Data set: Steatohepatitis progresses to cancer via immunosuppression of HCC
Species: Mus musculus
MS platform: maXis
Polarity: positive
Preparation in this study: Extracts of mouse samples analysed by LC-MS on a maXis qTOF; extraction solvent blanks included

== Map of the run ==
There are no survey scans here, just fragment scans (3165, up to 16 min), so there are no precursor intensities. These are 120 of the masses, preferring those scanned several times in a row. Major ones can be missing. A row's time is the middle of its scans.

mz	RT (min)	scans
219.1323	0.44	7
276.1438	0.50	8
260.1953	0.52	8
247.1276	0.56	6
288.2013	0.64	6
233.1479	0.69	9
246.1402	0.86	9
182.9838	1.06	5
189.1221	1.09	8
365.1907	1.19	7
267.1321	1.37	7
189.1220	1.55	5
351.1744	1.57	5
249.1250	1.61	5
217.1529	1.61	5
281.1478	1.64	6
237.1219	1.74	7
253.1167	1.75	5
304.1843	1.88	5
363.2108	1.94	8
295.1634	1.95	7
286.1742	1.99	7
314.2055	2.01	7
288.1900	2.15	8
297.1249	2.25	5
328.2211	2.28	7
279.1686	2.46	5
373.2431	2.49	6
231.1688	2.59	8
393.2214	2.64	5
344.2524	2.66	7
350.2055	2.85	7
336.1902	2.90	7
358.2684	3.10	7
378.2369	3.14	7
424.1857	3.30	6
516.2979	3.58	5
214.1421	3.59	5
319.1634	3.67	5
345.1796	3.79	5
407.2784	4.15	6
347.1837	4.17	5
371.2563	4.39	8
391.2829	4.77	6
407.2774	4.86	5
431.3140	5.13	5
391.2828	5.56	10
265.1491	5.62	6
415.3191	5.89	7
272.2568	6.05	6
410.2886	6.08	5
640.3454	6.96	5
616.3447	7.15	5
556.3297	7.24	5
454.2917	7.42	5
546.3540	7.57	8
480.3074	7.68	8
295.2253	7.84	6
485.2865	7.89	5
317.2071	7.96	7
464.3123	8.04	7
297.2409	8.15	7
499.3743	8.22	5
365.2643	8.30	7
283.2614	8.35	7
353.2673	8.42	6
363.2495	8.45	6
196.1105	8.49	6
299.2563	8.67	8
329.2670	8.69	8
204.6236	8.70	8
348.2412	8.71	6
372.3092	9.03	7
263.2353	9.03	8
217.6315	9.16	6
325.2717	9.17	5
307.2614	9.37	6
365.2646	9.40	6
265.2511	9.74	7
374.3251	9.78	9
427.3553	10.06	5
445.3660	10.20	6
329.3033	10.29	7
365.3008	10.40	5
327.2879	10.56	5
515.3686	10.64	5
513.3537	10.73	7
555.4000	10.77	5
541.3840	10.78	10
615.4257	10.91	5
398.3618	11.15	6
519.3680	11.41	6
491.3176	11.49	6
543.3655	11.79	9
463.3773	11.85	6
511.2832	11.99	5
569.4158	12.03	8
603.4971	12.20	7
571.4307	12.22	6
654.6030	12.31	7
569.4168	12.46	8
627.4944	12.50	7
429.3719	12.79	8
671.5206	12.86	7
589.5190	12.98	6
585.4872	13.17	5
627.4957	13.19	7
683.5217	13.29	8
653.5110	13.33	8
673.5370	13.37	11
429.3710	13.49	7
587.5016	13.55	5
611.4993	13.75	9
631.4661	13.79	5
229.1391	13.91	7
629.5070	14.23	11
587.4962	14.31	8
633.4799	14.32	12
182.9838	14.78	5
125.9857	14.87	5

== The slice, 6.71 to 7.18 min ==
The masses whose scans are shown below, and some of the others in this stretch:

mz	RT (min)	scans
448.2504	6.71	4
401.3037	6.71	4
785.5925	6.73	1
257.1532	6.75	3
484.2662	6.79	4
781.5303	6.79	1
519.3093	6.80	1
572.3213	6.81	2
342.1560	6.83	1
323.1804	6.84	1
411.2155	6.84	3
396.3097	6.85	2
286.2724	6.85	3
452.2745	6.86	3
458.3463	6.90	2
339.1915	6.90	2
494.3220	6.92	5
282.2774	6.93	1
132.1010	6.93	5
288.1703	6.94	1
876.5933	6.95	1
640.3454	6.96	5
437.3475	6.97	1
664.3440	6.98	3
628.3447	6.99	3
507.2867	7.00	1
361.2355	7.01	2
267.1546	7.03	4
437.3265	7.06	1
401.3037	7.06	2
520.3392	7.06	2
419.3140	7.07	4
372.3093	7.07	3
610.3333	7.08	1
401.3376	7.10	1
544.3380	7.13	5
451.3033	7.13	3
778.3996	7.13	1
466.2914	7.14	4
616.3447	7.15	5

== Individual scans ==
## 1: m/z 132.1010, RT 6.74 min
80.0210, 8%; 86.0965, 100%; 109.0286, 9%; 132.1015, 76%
C6H14NO2+; most likely C6H13NO2 as [M+H]+. No structure assigned. Estimated probability 0.96. Class: Carboxylic acids and derivatives.
Peaks: 86.0965 C5H12N+ loss of CH2O2; 132.1015 C6H14NO2+ (precursor)
Chance of each structure for C6H13NO2 [M+H]+: Isoleucine, CCC(C)C(N)C(=O)O (0.25); Leucine, CC(C)CC(N)C(=O)O (0.04); not listed (0.71)

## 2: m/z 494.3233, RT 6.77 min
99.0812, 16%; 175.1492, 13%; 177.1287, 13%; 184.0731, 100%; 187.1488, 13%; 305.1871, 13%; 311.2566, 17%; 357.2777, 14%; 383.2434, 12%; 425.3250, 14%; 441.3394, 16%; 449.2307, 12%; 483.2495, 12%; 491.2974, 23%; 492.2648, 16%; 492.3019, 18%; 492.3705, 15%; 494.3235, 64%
Ion formula C24H49NO7P+; adduct and structure open. This scan alone may not settle the call.

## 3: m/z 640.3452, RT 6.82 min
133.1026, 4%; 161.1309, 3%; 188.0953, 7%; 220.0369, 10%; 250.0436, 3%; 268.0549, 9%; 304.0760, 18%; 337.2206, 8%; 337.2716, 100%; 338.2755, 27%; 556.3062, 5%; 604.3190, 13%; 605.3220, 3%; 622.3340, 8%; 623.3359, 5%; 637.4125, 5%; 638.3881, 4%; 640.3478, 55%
C29H55NO12P+; most likely C29H54NO12P as [M+H]+. No structure assigned. Estimated probability 0.93. Class: Glycerophospholipids.
Peaks: 268.0549 C8H15NO7P+; 337.2206 C16H33O7+; 337.2716 C21H37O3+; 604.3190 C29H51NO10P+ loss of 2 H2O; 622.3340 C29H53NO11P+ loss of H2O; 640.3478 C29H55NO12P+ (precursor)
Chance of each structure for C29H54NO12P [M+H]+: CCCCCC=CCC=CCCCCCCCC(=O)OC(CO)COP(=O)(O)OCCNCC1(O)OCC(O)C(O)C1O (0.19); CCCCCC=CCC=CCCCCCCCC(=O)OCC(O)COP(=O)(O)OCCNCC1(O)OCC(O)C(O)C1O (0.18); not listed (0.63)

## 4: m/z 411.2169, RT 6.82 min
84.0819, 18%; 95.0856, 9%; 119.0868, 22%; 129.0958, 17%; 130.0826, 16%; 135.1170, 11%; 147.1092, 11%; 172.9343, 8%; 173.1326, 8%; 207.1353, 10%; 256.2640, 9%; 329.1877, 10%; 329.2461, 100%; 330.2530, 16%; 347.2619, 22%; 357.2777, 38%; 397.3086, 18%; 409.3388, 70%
Small ions: 173.1326 C13H17+, 135.1170 C10H15+, 95.0856 C7H11+. No formula scored well. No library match.

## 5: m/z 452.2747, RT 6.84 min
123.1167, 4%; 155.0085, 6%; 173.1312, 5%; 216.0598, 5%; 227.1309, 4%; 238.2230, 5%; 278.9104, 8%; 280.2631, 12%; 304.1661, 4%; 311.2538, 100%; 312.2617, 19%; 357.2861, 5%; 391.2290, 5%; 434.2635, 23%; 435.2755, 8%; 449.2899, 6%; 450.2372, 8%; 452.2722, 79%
lysophosphatidylethanolamine; LPE 16:1; C21H42NO7P; [M+H]+. The chain is known only by its carbons and double bonds.
Peaks: 123.1167 C9H15+; 155.0085 C3H8O5P+; 173.1312 C13H17+; 280.2631 C18H34NO+; 304.1661 C14H27NO4P+; 434.2635 C21H41NO6P+ loss of H2O; 452.2722 C21H43NO7P+ (precursor)

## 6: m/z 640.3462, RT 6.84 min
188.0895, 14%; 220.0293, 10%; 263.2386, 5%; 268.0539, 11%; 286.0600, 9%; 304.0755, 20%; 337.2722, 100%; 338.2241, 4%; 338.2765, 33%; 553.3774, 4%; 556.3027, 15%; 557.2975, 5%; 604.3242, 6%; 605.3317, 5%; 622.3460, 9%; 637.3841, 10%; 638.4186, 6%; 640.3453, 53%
C29H55NO12P+; most likely C29H54NO12P as [M+H]+. No structure assigned. This scan alone may not settle the call. Estimated probability 0.92.
Peaks: 188.0895 C8H14NO4+; 286.0600 C15H13NO3P+; 337.2722 C21H37O3+; 556.3027 C28H47NO8P+; 604.3242 C29H51NO10P+ loss of 2 H2O; 640.3453 C29H55NO12P+ (precursor)
Chance of each structure for C29H54NO12P [M+H]+: CCCCCC=CCC=CCCCCCCCC(=O)OC(CO)COP(=O)(O)OCCNCC1(O)OCC(O)C(O)C1O (0.17); CCCCCC=CCC=CCCCCCCCC(=O)OCC(O)COP(=O)(O)OCCNCC1(O)OCC(O)C(O)C1O (0.16); not listed (0.67)

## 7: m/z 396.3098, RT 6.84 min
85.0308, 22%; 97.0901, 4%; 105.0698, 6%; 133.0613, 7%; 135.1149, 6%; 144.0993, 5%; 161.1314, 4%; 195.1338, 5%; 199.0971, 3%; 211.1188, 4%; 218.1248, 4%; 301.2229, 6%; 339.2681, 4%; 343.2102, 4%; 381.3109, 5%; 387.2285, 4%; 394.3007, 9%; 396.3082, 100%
Ion formula C23H42NO4+; adduct and structure open. This scan alone may not settle the call.

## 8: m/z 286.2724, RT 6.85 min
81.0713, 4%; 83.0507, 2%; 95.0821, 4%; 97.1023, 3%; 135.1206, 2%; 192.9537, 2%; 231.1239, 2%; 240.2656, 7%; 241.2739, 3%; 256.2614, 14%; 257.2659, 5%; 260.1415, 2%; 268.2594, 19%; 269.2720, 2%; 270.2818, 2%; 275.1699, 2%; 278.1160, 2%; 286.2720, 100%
Ion formula C17H36NO2+; adduct and structure open. This scan alone may not settle the call.

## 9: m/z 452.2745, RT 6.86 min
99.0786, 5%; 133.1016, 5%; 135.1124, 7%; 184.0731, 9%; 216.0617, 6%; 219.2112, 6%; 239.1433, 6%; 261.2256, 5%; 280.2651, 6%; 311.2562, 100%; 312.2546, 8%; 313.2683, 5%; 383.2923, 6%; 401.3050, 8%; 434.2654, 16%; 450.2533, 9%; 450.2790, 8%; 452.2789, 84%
Ion formula C21H43NO7P+; adduct and structure open. Estimated probability 0.98.
Peaks: 133.1016 C10H13+; 184.0731 C5H15NO4P+; 216.0617 C5H15NO6P+; 219.2112 C16H27+; 239.1433 C17H19O+; 311.2562 C19H35O3+; 434.2654 C21H41NO6P+ loss of H2O; 452.2789 C21H43NO7P+ (precursor)

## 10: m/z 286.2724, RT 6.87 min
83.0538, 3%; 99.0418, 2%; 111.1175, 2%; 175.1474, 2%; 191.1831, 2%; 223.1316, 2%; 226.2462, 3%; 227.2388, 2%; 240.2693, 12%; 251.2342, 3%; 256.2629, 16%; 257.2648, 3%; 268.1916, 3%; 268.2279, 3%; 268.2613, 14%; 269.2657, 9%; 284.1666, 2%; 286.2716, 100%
C17H36NO2+; most likely C17H35NO2 as [M+H]+. No structure assigned.

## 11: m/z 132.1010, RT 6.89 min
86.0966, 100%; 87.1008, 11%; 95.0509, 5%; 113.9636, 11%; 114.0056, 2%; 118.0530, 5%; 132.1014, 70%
Tentatively Leucine, CC(C)CC(N)C(=O)O or a related isomer (C6H13NO2, [M+H]+). Estimated probability 0.61.
Peaks: 86.0966 C5H12N+ loss of CH2O2; 132.1014 C6H14NO2+ (precursor)

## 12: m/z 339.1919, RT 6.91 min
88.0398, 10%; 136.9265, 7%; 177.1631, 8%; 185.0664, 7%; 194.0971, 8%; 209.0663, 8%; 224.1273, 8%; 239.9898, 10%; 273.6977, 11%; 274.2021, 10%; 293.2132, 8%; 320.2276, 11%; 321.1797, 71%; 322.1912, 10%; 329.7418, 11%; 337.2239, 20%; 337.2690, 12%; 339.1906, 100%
Ion formula C20H28NaO3+; adduct and structure open. This scan alone may not settle the call.

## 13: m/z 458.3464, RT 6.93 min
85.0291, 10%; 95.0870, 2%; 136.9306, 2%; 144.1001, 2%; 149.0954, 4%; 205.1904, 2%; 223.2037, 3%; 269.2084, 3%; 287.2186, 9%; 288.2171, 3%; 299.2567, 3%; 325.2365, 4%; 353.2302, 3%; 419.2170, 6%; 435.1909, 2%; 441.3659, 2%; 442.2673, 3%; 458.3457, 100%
Lipid: CAR 18:1;O2 (C25H47NO6, [M+H]+).
Peaks: 85.0291 C4H5O2+; 144.1001 C7H14NO2+; 149.0954 C10H13O+; 223.2037 C15H27O+; 269.2084 C16H29O3+; 287.2186 C16H31O4+; 288.2171 C15H30NO4+; 299.2567 C18H35O3+; 325.2365 C19H33O4+; 458.3457 C25H48NO6+ (precursor)

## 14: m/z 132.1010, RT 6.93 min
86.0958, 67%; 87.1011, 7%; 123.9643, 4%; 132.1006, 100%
C6H14NO2+; most likely C6H13NO2 as [M+H]+. No structure assigned. Estimated probability 0.98. Class: Carboxylic acids and derivatives.
Peaks: 86.0958 C5H12N+ loss of CH2O2; 132.1006 C6H14NO2+ (precursor)

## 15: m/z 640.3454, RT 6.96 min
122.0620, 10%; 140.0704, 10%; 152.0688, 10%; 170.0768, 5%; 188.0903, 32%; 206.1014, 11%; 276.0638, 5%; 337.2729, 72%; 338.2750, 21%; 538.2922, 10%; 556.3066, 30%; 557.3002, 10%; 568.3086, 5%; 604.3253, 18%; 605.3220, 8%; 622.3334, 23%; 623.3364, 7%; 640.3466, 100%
C29H55NO12P+; most likely C29H54NO12P as [M+H]+. No structure assigned. Estimated probability 0.96. Class: Glycerophospholipids.
Peaks: 140.0704 C7H10NO2+; 152.0688 C8H10NO2+; 188.0903 C8H14NO4+; 206.1014 C8H16NO5+; 337.2729 C21H37O3+; 604.3253 C29H51NO10P+ loss of 2 H2O; 622.3334 C29H53NO11P+ loss of H2O; 640.3466 C29H55NO12P+ (precursor)
Chance of each structure for C29H54NO12P [M+H]+: CCCCCC=CCC=CCCCCCCCC(=O)OCC(O)COP(=O)(O)OCCNCC1(O)OCC(O)C(O)C1O (0.44); CCCCCC=CCC=CCCCCCCCC(=O)OC(CO)COP(=O)(O)OCCNCC1(O)OCC(O)C(O)C1O (0.27); Hexosyl LPE 18:2, CCCCCC=CCC=CCCCCCCCC(=O)OC(CO)COP(=O)(O)OCCNC1OC(CO)C(O)C(O)C1O (0.06); not listed (0.23)

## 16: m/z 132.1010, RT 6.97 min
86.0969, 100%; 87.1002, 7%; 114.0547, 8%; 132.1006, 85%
C6H14NO2+; most likely C6H13NO2 as [M+H]+. No structure assigned. Estimated probability 0.99. Class: Carboxylic acids and derivatives.
Peaks: 86.0969 C5H12N+ loss of CH2O2; 132.1006 C6H14NO2+ (precursor)
Chance of each structure for C6H13NO2 [M+H]+: 2-(propylamino)propanoic acid, CCCNC(C)C(=O)O (0.07); Leucine, CC(C)CC(N)C(=O)O (0.07); not listed (0.86)

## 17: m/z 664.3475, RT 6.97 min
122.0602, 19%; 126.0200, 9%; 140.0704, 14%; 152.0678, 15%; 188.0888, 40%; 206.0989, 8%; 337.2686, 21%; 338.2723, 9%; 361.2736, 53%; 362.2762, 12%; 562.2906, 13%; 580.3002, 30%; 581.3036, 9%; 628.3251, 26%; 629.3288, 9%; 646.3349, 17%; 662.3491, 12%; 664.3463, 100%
Best ion formula, uncertain: C31H55NO12P+. Estimated probability 0.74.
Peaks: 122.0602 C7H8NO+; 140.0704 C7H10NO2+; 361.2736 C23H37O3+; 562.2906 C30H45NO7P+; 580.3002 C30H47NO8P+; 628.3251 C31H51NO10P+ loss of 2 H2O; 646.3349 C31H53NO11P+ loss of H2O; 664.3463 C31H55NO12P+ (precursor)
Chance of each structure for C31H54NO12P [M+H]+: CCCCCC=CCC=CCC=CCC=CCCCC(=O)OC(CO)COP(=O)(O)OCCNCC1(O)OCC(O)C(O)C1O (in silico) (0.08); CCCCCC=CCC=CCC=CCC=CCCCC(=O)OCC(O)COP(=O)(O)OCCNCC1(O)OCC(O)C(O)C1O (in silico) (0.06); not listed (0.86)

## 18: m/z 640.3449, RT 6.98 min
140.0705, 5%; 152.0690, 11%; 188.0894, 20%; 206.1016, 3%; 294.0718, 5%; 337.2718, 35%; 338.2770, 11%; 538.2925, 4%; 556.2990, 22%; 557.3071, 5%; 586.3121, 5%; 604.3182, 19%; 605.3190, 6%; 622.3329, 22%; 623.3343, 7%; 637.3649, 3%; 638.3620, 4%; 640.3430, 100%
C29H55NO12P+; most likely C29H54NO12P as [M+H]+. No structure assigned. Estimated probability 0.94. Class: Glycerophospholipids.
Peaks: 140.0705 C7H10NO2+; 152.0690 C8H10NO2+; 206.1016 C8H16NO5+; 294.0718 C10H17NO7P+; 337.2718 C21H37O3+; 556.2990 C28H47NO8P+; 557.3071 C25H50O11P+ loss of C4H5NO; 586.3121 C29H49NO9P+ loss of 3 H2O; 604.3182 C29H51NO10P+ loss of 2 H2O; 622.3329 C29H53NO11P+ loss of H2O; 640.3430 C29H55NO12P+ (precursor)
Chance of each structure for C29H54NO12P [M+H]+: CCCCCC=CCC=CCCCCCCCC(=O)OCC(O)COP(=O)(O)OCCNCC1(O)OCC(O)C(O)C1O (0.44); CCCCCC=CCC=CCCCCCCCC(=O)OC(CO)COP(=O)(O)OCCNCC1(O)OCC(O)C(O)C1O (0.27); Hexosyl LPE 18:2, CCCCCC=CCC=CCCCCCCCC(=O)OC(CO)COP(=O)(O)OCCNC1OC(CO)C(O)C(O)C1O (0.06); not listed (0.23)

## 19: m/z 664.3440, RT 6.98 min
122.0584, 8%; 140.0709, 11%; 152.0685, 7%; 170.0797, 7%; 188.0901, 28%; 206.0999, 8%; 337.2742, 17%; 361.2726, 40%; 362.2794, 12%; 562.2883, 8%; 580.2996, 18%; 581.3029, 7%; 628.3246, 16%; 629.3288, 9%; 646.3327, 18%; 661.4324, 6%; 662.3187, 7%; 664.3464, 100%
C31H55NO12P+; most likely C31H54NO12P as [M+H]+. No structure assigned. Estimated probability 0.71.
Peaks: 122.0584 C7H8NO+; 140.0709 C7H10NO2+; 170.0797 C8H12NO3+; 188.0901 C8H14NO4+; 206.0999 C8H16NO5+; 337.2742 C21H37O3+; 361.2726 C23H37O3+; 362.2794 C19H41NO3P+; 562.2883 C30H45NO7P+; 580.2996 C30H47NO8P+; 628.3246 C31H51NO10P+ loss of 2 H2O; 629.3288 C31H52NO10P+•; 646.3327 C31H53NO11P+ loss of H2O; 664.3464 C31H55NO12P+ (precursor)
Chance of each structure for C31H54NO12P [M+H]+: CCCCCC=CCC=CCC=CCC=CCCCC(=O)OC(CO)COP(=O)(O)OCCNCC1(O)OCC(O)C(O)C1O (in silico) (0.08); CCCCCC=CCC=CCC=CCC=CCCCC(=O)OCC(O)COP(=O)(O)OCCNCC1(O)OCC(O)C(O)C1O (in silico) (0.06); not listed (0.86)

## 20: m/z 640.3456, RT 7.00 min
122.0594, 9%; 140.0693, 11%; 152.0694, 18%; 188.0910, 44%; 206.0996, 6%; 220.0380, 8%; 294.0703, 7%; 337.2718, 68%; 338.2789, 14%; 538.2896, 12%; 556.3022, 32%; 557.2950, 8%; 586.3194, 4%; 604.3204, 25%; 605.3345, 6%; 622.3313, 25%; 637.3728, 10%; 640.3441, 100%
C29H55NO12P+; most likely C29H54NO12P as [M+H]+. No structure assigned. Estimated probability 0.95. Class: Glycerophospholipids.
Peaks: 122.0594 C7H8NO+; 140.0693 C7H10NO2+; 152.0694 C8H10NO2+; 188.0910 C8H14NO4+; 337.2718 C21H37O3+; 338.2789 C17H41NO3P+; 538.2896 C28H45NO7P+; 556.3022 C28H47NO8P+; 604.3204 C29H51NO10P+ loss of 2 H2O; 622.3313 C29H53NO11P+ loss of H2O; 640.3441 C29H55NO12P+ (precursor)
Chance of each structure for C29H54NO12P [M+H]+: CCCCCC=CCC=CCCCCCCCC(=O)OCC(O)COP(=O)(O)OCCNCC1(O)OCC(O)C(O)C1O (0.44); CCCCCC=CCC=CCCCCCCCC(=O)OC(CO)COP(=O)(O)OCCNCC1(O)OCC(O)C(O)C1O (0.27); Hexosyl LPE 18:2, CCCCCC=CCC=CCCCCCCCC(=O)OC(CO)COP(=O)(O)OCCNC1OC(CO)C(O)C(O)C1O (0.06); not listed (0.23)

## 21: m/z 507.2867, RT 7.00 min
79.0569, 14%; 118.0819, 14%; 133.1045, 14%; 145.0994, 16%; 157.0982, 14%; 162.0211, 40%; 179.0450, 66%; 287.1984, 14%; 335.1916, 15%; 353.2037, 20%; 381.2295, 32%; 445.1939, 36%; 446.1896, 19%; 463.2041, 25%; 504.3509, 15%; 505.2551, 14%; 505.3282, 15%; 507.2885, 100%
No formula scored well. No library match.

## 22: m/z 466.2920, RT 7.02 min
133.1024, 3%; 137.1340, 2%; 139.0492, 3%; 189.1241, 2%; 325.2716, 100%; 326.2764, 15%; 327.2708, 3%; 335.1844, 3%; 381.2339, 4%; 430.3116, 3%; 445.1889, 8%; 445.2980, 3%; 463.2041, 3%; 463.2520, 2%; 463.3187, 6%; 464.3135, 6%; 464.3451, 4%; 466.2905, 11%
[M+H]+ of LPE 17:1, C22H44NO7P (rule-based lipid annotation).
Peaks: 325.2716 C20H37O3+; 466.2905 C22H45NO7P+ (precursor)

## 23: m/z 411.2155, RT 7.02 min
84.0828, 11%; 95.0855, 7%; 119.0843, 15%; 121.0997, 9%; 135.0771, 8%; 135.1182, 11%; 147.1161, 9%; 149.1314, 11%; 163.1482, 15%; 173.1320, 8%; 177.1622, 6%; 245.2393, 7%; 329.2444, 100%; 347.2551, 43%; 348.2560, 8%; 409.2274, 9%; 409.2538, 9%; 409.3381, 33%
Best ion formula, uncertain: C20H36NaO5S+. Estimated probability 0.57.
Peaks: 95.0855 C7H11+; 119.0843 C9H11+; 121.0997 C9H13+; 135.0771 C7H12NaO+; 147.1161 C11H15+; 149.1314 C11H17+; 163.1482 C12H19+; 173.1320 C13H17+; 177.1622 C13H21+; 329.2444 C20H34NaO2+ loss of H2O3S; 347.2551 C20H36NaO3+ loss of O2S

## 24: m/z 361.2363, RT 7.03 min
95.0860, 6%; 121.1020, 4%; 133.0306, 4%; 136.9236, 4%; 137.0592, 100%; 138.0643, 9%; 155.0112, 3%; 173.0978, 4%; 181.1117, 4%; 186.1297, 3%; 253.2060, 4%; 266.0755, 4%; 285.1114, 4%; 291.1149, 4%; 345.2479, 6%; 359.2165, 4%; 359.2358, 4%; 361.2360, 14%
C22H33O4+; most likely C22H32O4 as [M+H]+. No structure assigned. Estimated probability 0.72.
Peaks: 95.0860 C7H11+; 137.0592 C8H9O2+; 361.2360 C22H33O4+ (precursor)

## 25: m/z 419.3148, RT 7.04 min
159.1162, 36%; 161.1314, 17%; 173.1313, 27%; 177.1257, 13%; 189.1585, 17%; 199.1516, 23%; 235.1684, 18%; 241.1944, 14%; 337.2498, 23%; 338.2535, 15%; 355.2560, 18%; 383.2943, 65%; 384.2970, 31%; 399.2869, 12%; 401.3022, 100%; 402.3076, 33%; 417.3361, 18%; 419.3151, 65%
Ion formula C26H43O4+; adduct and structure open. Estimated probability 1.00. Class: Steroids and steroid derivatives.
Peaks: 159.1162 C12H15+; 161.1314 C12H17+; 173.1313 C13H17+; 177.1257 C12H17O+; 235.1684 C15H23O2+; 241.1944 C18H25+; 337.2498 C24H33O+; 383.2943 C26H39O2+ loss of 2 H2O; 401.3022 C26H41O3+ loss of H2O; 419.3151 C26H43O4+ (precursor)

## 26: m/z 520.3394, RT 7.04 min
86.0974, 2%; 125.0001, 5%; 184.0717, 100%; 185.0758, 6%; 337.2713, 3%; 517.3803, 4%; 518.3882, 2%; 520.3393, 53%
C26H51NO7P+; most likely C26H50NO7P as [M+H]+. No structure assigned. Estimated probability 0.96. Class: Glycerophospholipids.
Peaks: 125.0001 C2H6O4P+; 184.0717 C5H15NO4P+; 520.3393 C26H51NO7P+ (precursor)

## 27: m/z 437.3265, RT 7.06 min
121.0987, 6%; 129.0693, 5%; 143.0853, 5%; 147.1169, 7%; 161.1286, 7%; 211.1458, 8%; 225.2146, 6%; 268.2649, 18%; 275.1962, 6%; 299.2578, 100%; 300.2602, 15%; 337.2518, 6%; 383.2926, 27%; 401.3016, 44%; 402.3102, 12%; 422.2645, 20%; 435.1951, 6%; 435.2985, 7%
Small ions: 147.1169 C11H15+, 143.0853 C11H11+, 129.0693 C10H9+. Formula candidates: C26H45O5+ 0.17. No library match.

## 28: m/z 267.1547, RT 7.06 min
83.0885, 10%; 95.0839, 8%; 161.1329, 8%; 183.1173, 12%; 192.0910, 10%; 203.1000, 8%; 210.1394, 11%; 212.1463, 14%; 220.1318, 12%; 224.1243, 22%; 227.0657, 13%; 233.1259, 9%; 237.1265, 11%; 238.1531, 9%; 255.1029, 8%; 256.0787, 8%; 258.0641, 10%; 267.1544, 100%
Best ion formula, uncertain: C13H24NaO4+. This ion alone may not settle the call. Much of the strong signal is not assigned to this ion.

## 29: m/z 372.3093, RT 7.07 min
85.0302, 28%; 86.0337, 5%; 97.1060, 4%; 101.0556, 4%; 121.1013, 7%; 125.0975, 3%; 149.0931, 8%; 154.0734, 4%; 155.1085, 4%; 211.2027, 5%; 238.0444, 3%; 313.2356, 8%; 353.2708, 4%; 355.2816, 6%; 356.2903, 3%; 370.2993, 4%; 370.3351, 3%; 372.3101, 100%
Best ion formula, uncertain: C21H42NO4+.

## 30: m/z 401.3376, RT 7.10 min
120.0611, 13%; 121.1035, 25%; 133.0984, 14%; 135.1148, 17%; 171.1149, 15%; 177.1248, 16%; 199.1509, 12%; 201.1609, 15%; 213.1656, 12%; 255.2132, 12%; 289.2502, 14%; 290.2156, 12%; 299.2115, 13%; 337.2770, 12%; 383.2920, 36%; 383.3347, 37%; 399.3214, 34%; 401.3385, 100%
No formula scored well. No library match.

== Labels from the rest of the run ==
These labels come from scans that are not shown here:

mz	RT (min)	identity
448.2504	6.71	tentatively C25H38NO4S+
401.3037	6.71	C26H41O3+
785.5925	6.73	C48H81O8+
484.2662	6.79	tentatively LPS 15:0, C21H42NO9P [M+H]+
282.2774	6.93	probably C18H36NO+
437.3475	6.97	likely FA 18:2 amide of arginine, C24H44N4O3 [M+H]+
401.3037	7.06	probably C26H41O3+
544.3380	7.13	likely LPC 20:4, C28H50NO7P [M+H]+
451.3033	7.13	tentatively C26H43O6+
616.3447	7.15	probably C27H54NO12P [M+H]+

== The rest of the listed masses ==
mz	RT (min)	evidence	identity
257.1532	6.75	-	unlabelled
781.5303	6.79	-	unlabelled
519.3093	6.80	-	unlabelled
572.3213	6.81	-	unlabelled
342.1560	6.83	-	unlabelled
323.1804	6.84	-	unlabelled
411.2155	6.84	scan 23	tentatively C20H36NaO5S+
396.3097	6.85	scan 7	probably C23H42NO4+
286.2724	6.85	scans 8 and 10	probably C17H35NO2 [M+H]+
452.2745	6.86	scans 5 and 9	LPE 16:1, C21H42NO7P [M+H]+
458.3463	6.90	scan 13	CAR 18:1;O2, C25H47NO6 [M+H]+
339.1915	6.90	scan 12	probably C20H28NaO3+
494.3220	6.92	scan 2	probably C24H49NO7P+
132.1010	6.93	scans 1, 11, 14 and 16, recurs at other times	tentatively Leucine or an isomer, C6H13NO2 [M+H]+ (perhaps background, or a peak's tail)
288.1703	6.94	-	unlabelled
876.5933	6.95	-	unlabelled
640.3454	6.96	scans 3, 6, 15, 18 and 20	probably C29H54NO12P [M+H]+
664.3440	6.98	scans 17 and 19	probably C31H54NO12P [M+H]+
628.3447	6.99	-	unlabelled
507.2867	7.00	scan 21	unlabelled
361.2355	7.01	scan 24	probably C22H32O4 [M+H]+
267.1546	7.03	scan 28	tentatively C13H24NaO4+ (the spectrum may be mixed)
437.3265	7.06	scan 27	unlabelled
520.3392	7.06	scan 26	probably C26H50NO7P [M+H]+
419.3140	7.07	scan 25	C26H43O4+
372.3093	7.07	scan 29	tentatively C21H42NO4+
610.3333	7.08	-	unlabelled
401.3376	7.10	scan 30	unlabelled
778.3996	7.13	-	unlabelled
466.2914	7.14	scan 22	LPE 17:1, C22H44NO7P [M+H]+